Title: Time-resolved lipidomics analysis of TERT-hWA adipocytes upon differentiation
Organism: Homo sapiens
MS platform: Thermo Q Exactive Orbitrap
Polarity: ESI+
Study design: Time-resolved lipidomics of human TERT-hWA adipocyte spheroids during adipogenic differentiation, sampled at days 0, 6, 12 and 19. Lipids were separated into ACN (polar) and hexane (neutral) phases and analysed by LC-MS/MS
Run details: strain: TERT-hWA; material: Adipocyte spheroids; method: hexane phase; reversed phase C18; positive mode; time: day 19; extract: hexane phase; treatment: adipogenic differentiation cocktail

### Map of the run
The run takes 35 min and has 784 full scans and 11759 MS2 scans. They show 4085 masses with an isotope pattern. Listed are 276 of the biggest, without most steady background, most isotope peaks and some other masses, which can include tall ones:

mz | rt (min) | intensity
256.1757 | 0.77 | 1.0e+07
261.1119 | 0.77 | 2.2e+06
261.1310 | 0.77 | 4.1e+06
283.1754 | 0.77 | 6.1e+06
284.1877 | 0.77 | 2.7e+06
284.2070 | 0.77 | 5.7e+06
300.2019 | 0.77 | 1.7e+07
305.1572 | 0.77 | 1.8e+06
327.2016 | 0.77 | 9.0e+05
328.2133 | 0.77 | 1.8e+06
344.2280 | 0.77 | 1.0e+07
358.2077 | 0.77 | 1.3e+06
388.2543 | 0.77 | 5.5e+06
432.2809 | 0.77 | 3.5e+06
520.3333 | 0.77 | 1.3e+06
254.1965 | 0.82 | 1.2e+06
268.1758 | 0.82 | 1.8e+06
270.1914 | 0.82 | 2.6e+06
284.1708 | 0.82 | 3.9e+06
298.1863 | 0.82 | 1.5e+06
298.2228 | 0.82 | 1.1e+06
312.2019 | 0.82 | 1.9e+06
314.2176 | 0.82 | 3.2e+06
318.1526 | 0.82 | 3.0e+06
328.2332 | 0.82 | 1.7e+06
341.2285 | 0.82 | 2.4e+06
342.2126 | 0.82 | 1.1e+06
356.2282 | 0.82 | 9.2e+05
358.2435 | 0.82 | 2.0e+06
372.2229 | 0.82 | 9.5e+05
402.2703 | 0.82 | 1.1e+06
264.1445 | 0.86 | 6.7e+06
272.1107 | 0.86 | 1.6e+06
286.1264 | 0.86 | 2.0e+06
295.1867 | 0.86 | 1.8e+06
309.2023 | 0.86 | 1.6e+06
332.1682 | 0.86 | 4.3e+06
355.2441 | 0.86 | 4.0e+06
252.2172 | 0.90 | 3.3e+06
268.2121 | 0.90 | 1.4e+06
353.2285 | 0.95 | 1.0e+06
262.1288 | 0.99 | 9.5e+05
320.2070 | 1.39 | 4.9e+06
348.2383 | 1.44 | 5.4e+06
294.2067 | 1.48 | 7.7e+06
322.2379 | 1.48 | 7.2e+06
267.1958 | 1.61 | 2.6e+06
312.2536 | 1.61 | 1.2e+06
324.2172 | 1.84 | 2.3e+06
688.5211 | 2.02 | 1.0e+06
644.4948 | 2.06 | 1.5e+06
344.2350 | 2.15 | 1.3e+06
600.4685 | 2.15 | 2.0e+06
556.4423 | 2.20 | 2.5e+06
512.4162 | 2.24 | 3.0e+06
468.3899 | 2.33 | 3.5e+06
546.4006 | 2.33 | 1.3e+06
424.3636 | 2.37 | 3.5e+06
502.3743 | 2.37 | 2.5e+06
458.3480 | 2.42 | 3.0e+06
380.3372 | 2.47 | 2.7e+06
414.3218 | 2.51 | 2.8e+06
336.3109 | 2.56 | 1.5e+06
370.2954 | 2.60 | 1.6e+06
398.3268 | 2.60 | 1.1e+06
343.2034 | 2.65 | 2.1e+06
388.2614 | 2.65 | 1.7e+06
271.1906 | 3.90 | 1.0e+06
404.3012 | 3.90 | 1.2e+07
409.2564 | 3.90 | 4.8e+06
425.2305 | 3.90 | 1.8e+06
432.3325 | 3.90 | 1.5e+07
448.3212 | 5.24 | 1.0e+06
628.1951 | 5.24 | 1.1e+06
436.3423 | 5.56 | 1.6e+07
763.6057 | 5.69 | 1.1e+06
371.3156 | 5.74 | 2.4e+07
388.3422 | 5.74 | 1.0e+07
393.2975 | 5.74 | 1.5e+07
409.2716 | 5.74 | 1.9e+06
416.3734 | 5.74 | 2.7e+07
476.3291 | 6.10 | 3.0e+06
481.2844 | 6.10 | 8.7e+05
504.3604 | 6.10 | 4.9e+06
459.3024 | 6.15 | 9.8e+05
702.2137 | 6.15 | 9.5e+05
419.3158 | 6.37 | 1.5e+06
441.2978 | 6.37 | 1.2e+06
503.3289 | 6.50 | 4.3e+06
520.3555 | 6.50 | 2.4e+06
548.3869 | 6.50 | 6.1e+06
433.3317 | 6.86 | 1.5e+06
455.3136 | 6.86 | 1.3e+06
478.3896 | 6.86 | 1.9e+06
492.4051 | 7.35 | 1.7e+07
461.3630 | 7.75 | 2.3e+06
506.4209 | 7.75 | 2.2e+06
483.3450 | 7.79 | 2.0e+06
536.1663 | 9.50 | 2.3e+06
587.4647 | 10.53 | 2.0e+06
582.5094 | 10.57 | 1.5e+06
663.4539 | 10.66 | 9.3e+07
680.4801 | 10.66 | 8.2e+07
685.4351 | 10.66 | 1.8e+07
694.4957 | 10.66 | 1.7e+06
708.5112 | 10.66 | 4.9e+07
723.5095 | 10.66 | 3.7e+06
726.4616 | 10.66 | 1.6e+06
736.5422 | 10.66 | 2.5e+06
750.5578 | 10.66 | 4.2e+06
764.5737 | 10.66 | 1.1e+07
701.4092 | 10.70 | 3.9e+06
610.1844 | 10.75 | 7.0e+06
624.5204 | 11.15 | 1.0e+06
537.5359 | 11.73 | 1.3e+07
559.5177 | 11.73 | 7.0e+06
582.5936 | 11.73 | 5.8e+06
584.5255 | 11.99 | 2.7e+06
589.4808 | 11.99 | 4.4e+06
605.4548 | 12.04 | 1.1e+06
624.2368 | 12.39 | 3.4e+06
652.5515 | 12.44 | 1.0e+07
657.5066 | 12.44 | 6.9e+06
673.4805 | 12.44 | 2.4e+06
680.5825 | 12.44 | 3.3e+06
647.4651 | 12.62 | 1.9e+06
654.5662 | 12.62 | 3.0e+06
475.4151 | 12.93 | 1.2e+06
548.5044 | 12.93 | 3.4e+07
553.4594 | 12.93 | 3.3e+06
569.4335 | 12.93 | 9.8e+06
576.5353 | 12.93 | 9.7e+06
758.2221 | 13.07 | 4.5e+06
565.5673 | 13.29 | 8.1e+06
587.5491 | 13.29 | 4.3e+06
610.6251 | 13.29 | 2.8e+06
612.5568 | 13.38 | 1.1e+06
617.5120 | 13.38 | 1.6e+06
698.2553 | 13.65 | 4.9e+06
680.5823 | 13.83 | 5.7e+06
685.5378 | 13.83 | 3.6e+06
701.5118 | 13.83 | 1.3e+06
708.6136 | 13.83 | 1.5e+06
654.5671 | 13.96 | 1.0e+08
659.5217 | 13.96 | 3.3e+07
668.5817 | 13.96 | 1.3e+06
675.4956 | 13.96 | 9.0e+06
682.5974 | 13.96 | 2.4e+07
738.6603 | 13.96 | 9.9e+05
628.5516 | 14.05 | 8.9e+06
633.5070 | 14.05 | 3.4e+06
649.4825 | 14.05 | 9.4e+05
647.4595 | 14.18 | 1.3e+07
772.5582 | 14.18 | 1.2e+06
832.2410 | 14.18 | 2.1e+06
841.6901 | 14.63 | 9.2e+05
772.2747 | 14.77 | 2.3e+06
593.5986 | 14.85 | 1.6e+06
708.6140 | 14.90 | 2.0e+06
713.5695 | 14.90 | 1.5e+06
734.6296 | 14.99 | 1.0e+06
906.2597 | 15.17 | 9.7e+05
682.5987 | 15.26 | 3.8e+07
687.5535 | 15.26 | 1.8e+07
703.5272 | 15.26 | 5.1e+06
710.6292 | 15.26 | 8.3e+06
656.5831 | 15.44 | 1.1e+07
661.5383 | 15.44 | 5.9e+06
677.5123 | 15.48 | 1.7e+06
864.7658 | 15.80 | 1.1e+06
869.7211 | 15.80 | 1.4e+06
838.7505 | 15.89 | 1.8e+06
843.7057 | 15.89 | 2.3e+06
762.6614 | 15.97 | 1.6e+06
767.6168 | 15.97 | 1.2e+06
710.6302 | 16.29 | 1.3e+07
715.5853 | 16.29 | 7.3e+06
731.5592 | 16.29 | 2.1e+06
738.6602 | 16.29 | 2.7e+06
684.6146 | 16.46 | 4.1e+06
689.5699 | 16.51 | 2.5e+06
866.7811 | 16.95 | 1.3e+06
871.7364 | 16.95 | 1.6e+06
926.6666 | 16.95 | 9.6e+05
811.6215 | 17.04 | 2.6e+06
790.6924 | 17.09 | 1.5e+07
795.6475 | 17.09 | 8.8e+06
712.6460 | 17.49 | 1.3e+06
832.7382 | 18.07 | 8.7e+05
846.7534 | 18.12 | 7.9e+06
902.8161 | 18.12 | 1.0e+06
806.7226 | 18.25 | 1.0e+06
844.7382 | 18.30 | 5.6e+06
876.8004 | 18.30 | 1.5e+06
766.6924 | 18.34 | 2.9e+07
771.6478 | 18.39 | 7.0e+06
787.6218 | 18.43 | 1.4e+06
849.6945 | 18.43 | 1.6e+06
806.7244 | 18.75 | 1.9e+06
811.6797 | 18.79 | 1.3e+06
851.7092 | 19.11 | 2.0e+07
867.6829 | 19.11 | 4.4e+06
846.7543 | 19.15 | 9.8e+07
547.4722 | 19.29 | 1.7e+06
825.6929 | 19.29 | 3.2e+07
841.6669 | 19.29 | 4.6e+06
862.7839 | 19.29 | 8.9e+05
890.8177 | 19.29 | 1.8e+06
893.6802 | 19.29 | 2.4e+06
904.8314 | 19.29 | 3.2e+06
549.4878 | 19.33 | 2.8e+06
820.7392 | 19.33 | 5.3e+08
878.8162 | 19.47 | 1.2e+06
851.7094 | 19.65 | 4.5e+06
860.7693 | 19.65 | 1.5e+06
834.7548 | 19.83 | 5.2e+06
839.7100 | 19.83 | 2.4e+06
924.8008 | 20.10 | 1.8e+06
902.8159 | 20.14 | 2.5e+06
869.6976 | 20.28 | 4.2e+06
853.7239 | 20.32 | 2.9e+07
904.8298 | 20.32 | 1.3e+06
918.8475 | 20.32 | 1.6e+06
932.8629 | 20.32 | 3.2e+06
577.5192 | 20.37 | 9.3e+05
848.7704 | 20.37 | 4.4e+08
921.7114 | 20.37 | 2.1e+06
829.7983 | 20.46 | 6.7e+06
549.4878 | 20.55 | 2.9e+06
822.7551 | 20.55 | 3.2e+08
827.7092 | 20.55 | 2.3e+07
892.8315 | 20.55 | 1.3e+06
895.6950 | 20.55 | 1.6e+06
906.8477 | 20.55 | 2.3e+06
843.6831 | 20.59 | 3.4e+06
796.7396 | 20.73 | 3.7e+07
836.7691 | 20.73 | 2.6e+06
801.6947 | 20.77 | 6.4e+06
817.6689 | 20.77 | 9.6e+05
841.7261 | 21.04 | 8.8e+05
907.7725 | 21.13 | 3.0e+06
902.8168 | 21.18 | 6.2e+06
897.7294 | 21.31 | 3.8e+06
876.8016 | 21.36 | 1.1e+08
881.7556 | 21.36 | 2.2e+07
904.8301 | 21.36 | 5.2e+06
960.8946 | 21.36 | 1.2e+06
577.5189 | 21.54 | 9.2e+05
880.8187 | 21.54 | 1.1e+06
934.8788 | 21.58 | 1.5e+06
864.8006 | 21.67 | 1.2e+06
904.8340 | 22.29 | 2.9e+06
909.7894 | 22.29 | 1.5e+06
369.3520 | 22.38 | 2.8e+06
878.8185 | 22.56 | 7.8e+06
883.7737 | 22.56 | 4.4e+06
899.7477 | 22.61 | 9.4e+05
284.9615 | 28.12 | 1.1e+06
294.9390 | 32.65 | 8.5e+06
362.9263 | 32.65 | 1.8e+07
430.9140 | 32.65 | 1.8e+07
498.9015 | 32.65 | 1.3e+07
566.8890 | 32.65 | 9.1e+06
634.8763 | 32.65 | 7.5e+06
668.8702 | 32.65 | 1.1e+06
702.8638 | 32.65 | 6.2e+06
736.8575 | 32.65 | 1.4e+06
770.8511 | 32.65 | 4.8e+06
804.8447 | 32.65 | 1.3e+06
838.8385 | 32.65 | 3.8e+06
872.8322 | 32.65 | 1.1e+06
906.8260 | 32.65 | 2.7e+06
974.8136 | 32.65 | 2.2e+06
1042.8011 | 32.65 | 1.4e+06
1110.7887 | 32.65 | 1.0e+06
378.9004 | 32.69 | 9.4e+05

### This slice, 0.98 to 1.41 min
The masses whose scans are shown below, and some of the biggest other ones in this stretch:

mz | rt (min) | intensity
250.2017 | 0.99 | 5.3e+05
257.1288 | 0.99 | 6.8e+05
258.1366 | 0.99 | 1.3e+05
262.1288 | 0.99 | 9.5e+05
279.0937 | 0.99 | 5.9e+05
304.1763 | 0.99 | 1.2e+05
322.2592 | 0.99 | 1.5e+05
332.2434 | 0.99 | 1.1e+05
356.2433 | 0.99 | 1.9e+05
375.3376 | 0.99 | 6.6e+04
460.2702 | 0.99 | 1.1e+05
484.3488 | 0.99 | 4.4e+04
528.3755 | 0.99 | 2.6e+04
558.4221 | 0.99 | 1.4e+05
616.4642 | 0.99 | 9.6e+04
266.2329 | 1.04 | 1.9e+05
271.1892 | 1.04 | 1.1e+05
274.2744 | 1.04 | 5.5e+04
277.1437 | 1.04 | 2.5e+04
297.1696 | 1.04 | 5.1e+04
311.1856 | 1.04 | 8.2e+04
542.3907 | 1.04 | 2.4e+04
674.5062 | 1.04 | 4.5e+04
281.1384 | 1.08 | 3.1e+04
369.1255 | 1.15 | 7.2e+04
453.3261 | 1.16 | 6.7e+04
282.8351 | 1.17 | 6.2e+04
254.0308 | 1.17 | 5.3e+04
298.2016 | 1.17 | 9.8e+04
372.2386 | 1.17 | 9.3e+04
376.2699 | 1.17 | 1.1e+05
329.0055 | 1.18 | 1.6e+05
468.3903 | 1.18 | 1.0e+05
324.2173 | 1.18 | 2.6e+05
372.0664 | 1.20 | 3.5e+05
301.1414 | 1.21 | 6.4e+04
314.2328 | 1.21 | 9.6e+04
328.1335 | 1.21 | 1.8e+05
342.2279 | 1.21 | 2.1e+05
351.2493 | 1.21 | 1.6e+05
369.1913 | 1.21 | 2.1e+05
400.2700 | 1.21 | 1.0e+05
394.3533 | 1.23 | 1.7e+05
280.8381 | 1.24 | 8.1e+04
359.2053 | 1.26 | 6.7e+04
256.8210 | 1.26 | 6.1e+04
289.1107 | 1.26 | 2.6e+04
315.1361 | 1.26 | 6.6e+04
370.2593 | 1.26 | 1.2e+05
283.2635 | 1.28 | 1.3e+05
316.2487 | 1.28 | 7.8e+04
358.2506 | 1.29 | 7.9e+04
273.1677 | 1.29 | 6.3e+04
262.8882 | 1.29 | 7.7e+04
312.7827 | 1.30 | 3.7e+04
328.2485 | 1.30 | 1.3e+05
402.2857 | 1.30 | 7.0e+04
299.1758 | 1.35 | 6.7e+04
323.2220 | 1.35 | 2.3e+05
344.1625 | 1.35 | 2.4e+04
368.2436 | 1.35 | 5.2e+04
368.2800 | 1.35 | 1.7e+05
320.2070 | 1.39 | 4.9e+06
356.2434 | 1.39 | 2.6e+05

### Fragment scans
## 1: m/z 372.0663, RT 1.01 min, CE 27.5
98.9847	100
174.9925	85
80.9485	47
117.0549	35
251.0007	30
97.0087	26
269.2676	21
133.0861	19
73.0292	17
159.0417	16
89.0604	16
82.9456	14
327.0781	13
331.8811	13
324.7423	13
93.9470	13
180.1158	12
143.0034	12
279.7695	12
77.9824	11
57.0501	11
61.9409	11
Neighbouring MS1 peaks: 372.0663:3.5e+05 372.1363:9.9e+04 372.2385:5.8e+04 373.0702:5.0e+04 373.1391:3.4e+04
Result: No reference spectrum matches. No confident formula. By mass alone: 133.0861 C6H13O3+, 117.0549 C5H9O3+, 89.0604 C4H9O2+, 73.0292 C3H5O2+.

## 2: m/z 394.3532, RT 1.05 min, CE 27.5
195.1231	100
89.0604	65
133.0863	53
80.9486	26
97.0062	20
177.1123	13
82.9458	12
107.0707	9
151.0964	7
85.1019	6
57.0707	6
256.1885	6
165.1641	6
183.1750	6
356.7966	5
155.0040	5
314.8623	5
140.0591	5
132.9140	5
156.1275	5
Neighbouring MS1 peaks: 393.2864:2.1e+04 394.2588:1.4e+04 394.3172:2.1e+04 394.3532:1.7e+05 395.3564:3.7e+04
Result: Likely formula C21H44O5 ([M+NH4]+, ion C21H48NO5+).
Fragment ions:
m/z 57.0707 C4H9+
m/z 85.1019 C6H13+
m/z 107.0707 C4H11O3+
m/z 151.0964 C6H15O4+
m/z 165.1641 C12H21+
m/z 183.1750 C12H23O+
m/z 195.1231 C8H19O5+

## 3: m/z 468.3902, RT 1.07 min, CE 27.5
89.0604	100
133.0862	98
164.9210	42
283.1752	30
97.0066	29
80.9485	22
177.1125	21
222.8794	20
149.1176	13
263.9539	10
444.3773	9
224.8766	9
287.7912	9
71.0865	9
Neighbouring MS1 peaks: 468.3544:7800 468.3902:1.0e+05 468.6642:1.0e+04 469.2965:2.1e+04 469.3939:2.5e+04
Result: Tentatively Hexaethylene glycol monododecyl ether, CCCCCCCCCCCCOCCOCCOCCOCCOCCOCCO or a related isomer (C24H50O7, [M+NH4]+). Class: Organooxygen compounds.
Fragment ions:
m/z 71.0865 C5H11+
m/z 149.1176 C7H17O3+
m/z 283.1752 C12H27O7+

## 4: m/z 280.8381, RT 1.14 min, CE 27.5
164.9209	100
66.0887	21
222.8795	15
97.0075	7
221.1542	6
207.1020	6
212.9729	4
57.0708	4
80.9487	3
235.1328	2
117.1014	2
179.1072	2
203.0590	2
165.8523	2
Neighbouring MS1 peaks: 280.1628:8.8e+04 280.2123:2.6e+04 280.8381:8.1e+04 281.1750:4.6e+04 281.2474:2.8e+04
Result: Likely inorganic or metal-containing ion. The spectrum may be mixed.

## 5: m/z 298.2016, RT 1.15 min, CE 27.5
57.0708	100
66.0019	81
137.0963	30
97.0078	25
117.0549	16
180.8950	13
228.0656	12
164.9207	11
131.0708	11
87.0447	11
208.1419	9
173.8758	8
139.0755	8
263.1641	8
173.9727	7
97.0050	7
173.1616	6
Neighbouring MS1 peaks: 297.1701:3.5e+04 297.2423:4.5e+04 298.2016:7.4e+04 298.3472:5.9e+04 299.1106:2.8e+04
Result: Likely formula C16H24O4 ([M+NH4]+, ion C16H28NO4+). The spectrum may be mixed.
Fragment ions:
m/z 57.0708 C4H9+
m/z 87.0447 C4H7O2+
m/z 117.0549 C5H9O3+
m/z 131.0708 C6H11O3+
m/z 137.0963 C9H13O+
m/z 139.0755 C8H11O2+

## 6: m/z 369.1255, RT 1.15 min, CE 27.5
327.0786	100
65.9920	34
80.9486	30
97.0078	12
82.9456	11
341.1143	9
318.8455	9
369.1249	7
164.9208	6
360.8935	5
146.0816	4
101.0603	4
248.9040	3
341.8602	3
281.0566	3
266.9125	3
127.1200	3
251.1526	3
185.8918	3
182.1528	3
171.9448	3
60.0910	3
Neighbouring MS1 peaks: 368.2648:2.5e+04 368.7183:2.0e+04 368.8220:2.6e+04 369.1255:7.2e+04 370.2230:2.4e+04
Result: Tentatively 2-Isopropylphenyl diphenyl phosphate, CC(C)c1ccccc1OP(=O)(Oc1ccccc1)Oc1ccccc1 (C21H21O4P, [M+H]+). A better scan would help confirm this. The spectrum may be mixed.
Fragment ions:
m/z 327.0786 C18H16O4P+ loss of C3H6
m/z 369.1249 C21H22O4P+ precursor
Ranked candidates for C21H21O4P [M+H]+:
53% 2-Isopropylphenyl diphenyl phosphate, CC(C)c1ccccc1OP(=O)(Oc1ccccc1)Oc1ccccc1
13% diphenyl (4-propan-2-ylphenyl) phosphate, CC(C)c1ccc(OP(=O)(Oc2ccccc2)Oc2ccccc2)cc1
34% none of these

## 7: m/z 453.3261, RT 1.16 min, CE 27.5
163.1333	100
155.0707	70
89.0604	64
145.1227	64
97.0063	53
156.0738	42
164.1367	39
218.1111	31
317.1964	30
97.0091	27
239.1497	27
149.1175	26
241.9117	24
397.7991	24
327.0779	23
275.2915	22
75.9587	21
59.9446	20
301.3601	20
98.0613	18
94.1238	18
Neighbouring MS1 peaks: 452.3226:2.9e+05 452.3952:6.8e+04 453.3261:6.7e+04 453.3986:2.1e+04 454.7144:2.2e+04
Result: Ion formula C22H46NO8+; adduct and structure open. The selected precursor is its M+1 isotope peak.

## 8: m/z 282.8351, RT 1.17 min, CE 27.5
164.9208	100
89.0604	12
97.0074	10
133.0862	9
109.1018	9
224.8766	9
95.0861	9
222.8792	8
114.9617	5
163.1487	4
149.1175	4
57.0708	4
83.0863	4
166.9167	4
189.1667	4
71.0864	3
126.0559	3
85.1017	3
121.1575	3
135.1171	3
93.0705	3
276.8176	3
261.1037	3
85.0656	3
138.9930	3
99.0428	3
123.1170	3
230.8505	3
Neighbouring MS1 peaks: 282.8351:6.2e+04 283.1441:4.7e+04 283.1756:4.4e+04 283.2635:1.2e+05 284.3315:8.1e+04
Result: Likely inorganic or metal-containing ion. The spectrum may be mixed.

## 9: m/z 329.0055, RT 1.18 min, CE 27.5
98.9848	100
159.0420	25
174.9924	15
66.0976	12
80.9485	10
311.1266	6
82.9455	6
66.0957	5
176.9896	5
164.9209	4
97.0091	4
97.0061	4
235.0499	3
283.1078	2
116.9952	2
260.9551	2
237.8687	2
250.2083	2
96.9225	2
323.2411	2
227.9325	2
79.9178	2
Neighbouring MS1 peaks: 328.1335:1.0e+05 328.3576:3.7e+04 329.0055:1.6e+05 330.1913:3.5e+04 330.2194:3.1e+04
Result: Tentative composition C9H19Cl3O4P+. The selected precursor is its M+2 isotope peak.

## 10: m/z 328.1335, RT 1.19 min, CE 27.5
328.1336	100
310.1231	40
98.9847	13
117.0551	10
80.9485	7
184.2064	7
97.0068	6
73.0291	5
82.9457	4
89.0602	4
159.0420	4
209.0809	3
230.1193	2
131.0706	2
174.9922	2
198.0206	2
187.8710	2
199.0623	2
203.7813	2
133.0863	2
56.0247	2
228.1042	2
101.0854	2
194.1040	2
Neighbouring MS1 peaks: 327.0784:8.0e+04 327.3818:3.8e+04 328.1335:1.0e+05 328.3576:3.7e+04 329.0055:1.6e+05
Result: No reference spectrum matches. No confident formula. Mass differences fit H2O to 310.1231. By mass alone: 133.0863 C6H13O3+, 131.0706 C6H11O3+, 117.0551 C5H9O3+, 89.0602 C4H9O2+, 73.0291 C3H5O2+. The spectrum may be mixed.

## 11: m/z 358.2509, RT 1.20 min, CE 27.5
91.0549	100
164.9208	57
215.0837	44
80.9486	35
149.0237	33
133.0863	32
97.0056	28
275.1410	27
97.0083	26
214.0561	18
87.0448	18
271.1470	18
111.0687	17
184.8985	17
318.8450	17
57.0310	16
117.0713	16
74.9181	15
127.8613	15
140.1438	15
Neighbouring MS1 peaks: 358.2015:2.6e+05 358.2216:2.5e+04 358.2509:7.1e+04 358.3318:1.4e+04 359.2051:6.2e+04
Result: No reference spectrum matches. No confident formula. By mass alone: 140.1438 C9H18N+, 133.0863 C6H13O3+, 91.0549 C7H7+, 87.0448 C4H7O2+. The spectrum may be mixed.

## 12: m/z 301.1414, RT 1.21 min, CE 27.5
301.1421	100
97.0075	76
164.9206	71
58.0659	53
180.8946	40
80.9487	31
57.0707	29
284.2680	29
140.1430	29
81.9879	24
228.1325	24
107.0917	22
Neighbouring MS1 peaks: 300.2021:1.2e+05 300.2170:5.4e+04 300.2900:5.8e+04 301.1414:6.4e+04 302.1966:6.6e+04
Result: Tentative composition C16H22NaO4+. A better scan would help confirm this. Much of the strong signal is not assigned to this ion. The spectrum may be mixed.

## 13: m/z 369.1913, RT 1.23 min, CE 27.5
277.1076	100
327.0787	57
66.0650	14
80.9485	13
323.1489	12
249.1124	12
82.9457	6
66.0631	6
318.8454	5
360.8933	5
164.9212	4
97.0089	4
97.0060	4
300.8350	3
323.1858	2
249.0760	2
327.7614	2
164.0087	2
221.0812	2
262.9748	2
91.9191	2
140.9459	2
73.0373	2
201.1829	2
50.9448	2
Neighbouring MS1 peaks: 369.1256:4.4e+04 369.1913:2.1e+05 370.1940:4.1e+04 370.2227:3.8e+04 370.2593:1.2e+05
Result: Likely formula C19H28O7 ([M+H]+, ion C19H29O7+). Much of the strong signal is not assigned to this ion.

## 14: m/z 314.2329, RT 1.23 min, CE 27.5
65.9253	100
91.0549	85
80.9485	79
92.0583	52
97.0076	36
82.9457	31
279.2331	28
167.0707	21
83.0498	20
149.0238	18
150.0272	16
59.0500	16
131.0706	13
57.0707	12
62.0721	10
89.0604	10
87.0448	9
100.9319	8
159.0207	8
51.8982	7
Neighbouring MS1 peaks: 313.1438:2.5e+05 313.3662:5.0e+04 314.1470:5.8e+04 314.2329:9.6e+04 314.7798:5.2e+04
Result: Tentative composition C17H32NO4+. Much of the strong signal is not assigned to this ion. The spectrum may be mixed.

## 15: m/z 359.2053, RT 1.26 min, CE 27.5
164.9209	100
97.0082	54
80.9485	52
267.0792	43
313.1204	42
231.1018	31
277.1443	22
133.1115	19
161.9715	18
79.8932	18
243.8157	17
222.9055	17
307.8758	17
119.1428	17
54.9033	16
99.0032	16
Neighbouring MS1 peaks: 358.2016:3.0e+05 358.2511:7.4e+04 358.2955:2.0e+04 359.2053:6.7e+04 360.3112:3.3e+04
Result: Tentative composition C21H28NO4+. The selected precursor is its M+1 isotope peak.

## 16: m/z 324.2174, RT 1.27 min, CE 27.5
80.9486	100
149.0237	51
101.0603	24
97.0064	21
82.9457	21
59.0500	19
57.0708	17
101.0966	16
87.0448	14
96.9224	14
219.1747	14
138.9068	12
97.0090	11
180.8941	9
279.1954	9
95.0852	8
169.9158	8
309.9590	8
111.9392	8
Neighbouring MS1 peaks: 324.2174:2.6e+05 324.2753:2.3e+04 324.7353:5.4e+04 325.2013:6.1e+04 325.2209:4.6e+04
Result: Likely formula C18H26O4 ([M+NH4]+, ion C18H30NO4+). Much of the strong signal is not assigned to this ion.

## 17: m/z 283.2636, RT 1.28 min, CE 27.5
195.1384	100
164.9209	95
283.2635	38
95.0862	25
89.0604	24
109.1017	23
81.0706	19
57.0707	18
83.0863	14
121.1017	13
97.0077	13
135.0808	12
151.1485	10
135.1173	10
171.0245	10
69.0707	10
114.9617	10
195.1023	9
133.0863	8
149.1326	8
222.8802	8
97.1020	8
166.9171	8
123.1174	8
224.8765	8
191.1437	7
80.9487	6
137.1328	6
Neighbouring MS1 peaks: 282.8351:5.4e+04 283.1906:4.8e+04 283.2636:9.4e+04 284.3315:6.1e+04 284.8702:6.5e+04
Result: Likely formula C18H34O2 ([M+H]+, ion C18H35O2+). Much of the strong signal is not assigned to this ion. The spectrum may be mixed.

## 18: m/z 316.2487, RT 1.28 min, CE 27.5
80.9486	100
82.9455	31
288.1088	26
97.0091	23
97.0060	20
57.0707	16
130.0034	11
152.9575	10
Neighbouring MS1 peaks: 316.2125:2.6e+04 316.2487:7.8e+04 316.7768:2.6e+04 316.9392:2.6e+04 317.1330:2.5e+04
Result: Tentative composition C17H34NO4+. Another ion of the same compound would help confirm this. Much of the strong signal is not assigned to this ion. The spectrum may be mixed.

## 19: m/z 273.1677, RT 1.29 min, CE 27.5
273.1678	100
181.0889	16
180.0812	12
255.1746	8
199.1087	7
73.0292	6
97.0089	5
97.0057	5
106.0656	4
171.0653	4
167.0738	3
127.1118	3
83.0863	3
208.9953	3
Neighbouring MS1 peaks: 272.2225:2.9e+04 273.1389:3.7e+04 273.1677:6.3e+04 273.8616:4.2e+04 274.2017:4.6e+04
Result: Ion formula C12H26NaO5+; adduct and structure open. Another ion of the same compound would help confirm this. The spectrum may be mixed.

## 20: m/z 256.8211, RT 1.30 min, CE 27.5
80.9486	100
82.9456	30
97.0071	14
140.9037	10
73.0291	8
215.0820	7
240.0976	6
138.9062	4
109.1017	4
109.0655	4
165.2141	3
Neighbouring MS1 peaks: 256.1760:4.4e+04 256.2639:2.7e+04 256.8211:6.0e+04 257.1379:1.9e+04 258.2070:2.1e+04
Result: Likely inorganic or metal-containing ion. The spectrum may be mixed.

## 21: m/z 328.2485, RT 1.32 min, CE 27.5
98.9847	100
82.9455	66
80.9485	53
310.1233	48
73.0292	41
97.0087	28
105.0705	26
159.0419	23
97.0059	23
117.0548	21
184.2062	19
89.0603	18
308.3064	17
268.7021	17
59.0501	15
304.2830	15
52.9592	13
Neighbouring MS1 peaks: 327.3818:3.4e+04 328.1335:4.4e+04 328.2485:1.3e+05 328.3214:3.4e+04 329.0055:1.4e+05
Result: Tentative composition C18H34NO4+. A better scan would help confirm this. The spectrum may be mixed.

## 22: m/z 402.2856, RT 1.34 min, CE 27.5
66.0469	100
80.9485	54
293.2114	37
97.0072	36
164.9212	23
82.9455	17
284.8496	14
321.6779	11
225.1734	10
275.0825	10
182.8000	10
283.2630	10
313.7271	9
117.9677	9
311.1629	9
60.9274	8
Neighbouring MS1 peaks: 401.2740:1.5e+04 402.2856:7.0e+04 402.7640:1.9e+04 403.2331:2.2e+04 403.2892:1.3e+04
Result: Tentative composition C21H40NO6+. A better scan would help confirm this. Much of the strong signal is not assigned to this ion.

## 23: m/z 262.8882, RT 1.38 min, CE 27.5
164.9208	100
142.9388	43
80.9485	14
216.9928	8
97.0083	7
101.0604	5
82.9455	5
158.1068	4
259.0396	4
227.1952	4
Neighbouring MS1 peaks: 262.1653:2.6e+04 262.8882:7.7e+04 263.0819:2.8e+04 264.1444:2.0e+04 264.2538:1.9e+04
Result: Likely inorganic or metal-containing ion. The spectrum may be mixed.

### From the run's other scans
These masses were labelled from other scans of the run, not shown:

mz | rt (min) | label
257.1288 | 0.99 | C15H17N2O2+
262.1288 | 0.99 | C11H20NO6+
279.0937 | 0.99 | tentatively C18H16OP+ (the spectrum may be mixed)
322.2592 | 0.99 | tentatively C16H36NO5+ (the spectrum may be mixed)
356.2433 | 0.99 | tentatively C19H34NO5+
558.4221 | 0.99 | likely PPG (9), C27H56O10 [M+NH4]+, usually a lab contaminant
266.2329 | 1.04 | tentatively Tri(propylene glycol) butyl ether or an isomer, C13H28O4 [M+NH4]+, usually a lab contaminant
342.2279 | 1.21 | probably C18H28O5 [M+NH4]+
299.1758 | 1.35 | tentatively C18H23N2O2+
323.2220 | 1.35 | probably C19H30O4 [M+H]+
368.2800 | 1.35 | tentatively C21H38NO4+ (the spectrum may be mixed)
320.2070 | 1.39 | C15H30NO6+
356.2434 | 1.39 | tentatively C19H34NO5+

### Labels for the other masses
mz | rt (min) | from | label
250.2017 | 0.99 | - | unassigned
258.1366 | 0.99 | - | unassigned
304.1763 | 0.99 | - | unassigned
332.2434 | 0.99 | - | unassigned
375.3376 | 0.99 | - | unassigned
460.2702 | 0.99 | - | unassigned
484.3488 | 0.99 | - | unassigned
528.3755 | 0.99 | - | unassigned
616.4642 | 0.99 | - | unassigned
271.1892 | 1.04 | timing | probably [M+Na]+ of the molecule that gives 266.2329 (tentatively Tri(propylene glycol) butyl ether or an isomer), usually a lab contaminant
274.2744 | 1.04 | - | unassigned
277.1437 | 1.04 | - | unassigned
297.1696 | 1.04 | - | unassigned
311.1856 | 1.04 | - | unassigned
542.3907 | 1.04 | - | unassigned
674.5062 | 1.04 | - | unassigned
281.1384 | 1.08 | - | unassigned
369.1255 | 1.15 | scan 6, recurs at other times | tentatively 2-Isopropylphenyl diphenyl phosphate, C21H21O4P [M+H]+ (the spectrum may be mixed), usually a lab contaminant (perhaps background, or a peak's tail)
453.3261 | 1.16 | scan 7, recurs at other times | perhaps an isotope peak of C22H46NO8+ (perhaps background, or a peak's tail)
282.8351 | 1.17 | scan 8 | probably an inorganic or metal-containing ion
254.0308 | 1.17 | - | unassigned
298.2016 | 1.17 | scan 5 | probably C16H24O4 [M+NH4]+ (the spectrum may be mixed)
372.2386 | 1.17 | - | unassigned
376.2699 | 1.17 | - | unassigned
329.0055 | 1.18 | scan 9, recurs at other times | perhaps an isotope peak of C9H19Cl3O4P+ (perhaps background, or a peak's tail)
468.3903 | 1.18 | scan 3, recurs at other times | tentatively Hexaethylene glycol monododecyl ether or an isomer, C24H50O7 [M+NH4]+, usually a lab contaminant (perhaps background, or a peak's tail)
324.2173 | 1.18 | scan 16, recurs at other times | probably C18H26O4 [M+NH4]+ (the spectrum may be mixed) (perhaps background, or a peak's tail)
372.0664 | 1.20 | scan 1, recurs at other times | unassigned (perhaps background, or a peak's tail)
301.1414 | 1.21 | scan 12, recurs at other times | tentatively C16H22NaO4+ (the spectrum may be mixed) (perhaps background, or a peak's tail)
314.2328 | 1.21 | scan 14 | tentatively C17H32NO4+ (the spectrum may be mixed)
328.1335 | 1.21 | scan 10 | unassigned
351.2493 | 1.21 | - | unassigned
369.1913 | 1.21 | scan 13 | probably C19H28O7 [M+H]+ (the spectrum may be mixed)
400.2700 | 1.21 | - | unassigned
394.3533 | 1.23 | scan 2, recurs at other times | probably C21H44O5 [M+NH4]+ (perhaps background, or a peak's tail)
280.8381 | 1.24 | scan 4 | probably an inorganic or metal-containing ion
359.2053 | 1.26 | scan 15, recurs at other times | perhaps an isotope peak of C21H28NO4+ (perhaps background, or a peak's tail)
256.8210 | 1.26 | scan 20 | probably an inorganic or metal-containing ion
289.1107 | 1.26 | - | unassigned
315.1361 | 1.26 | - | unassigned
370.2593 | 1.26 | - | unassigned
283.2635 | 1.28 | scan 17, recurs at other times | probably C18H34O2 [M+H]+ (the spectrum may be mixed) (perhaps background, or a peak's tail)
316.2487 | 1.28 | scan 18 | tentatively C17H34NO4+ (the spectrum may be mixed)
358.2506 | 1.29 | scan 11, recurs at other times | unassigned (perhaps background, or a peak's tail)
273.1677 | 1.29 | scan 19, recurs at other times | probably C12H26NaO5+ (the spectrum may be mixed) (perhaps background, or a peak's tail)
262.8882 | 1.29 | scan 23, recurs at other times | probably an inorganic or metal-containing ion (perhaps background, or a peak's tail)
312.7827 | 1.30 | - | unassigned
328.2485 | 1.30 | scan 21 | tentatively C18H34NO4+ (the spectrum may be mixed)
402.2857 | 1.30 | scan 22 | tentatively C21H40NO6+ (the spectrum may be mixed)
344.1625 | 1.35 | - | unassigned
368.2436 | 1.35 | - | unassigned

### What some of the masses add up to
- At 1.04 min, 2 masses probably come from one molecule, tentatively Tri(propylene glycol) butyl ether or an isomer (C13H28O4), usually a lab contaminant: 266.2329 [M+NH4]+ and 271.1892 [M+Na]+.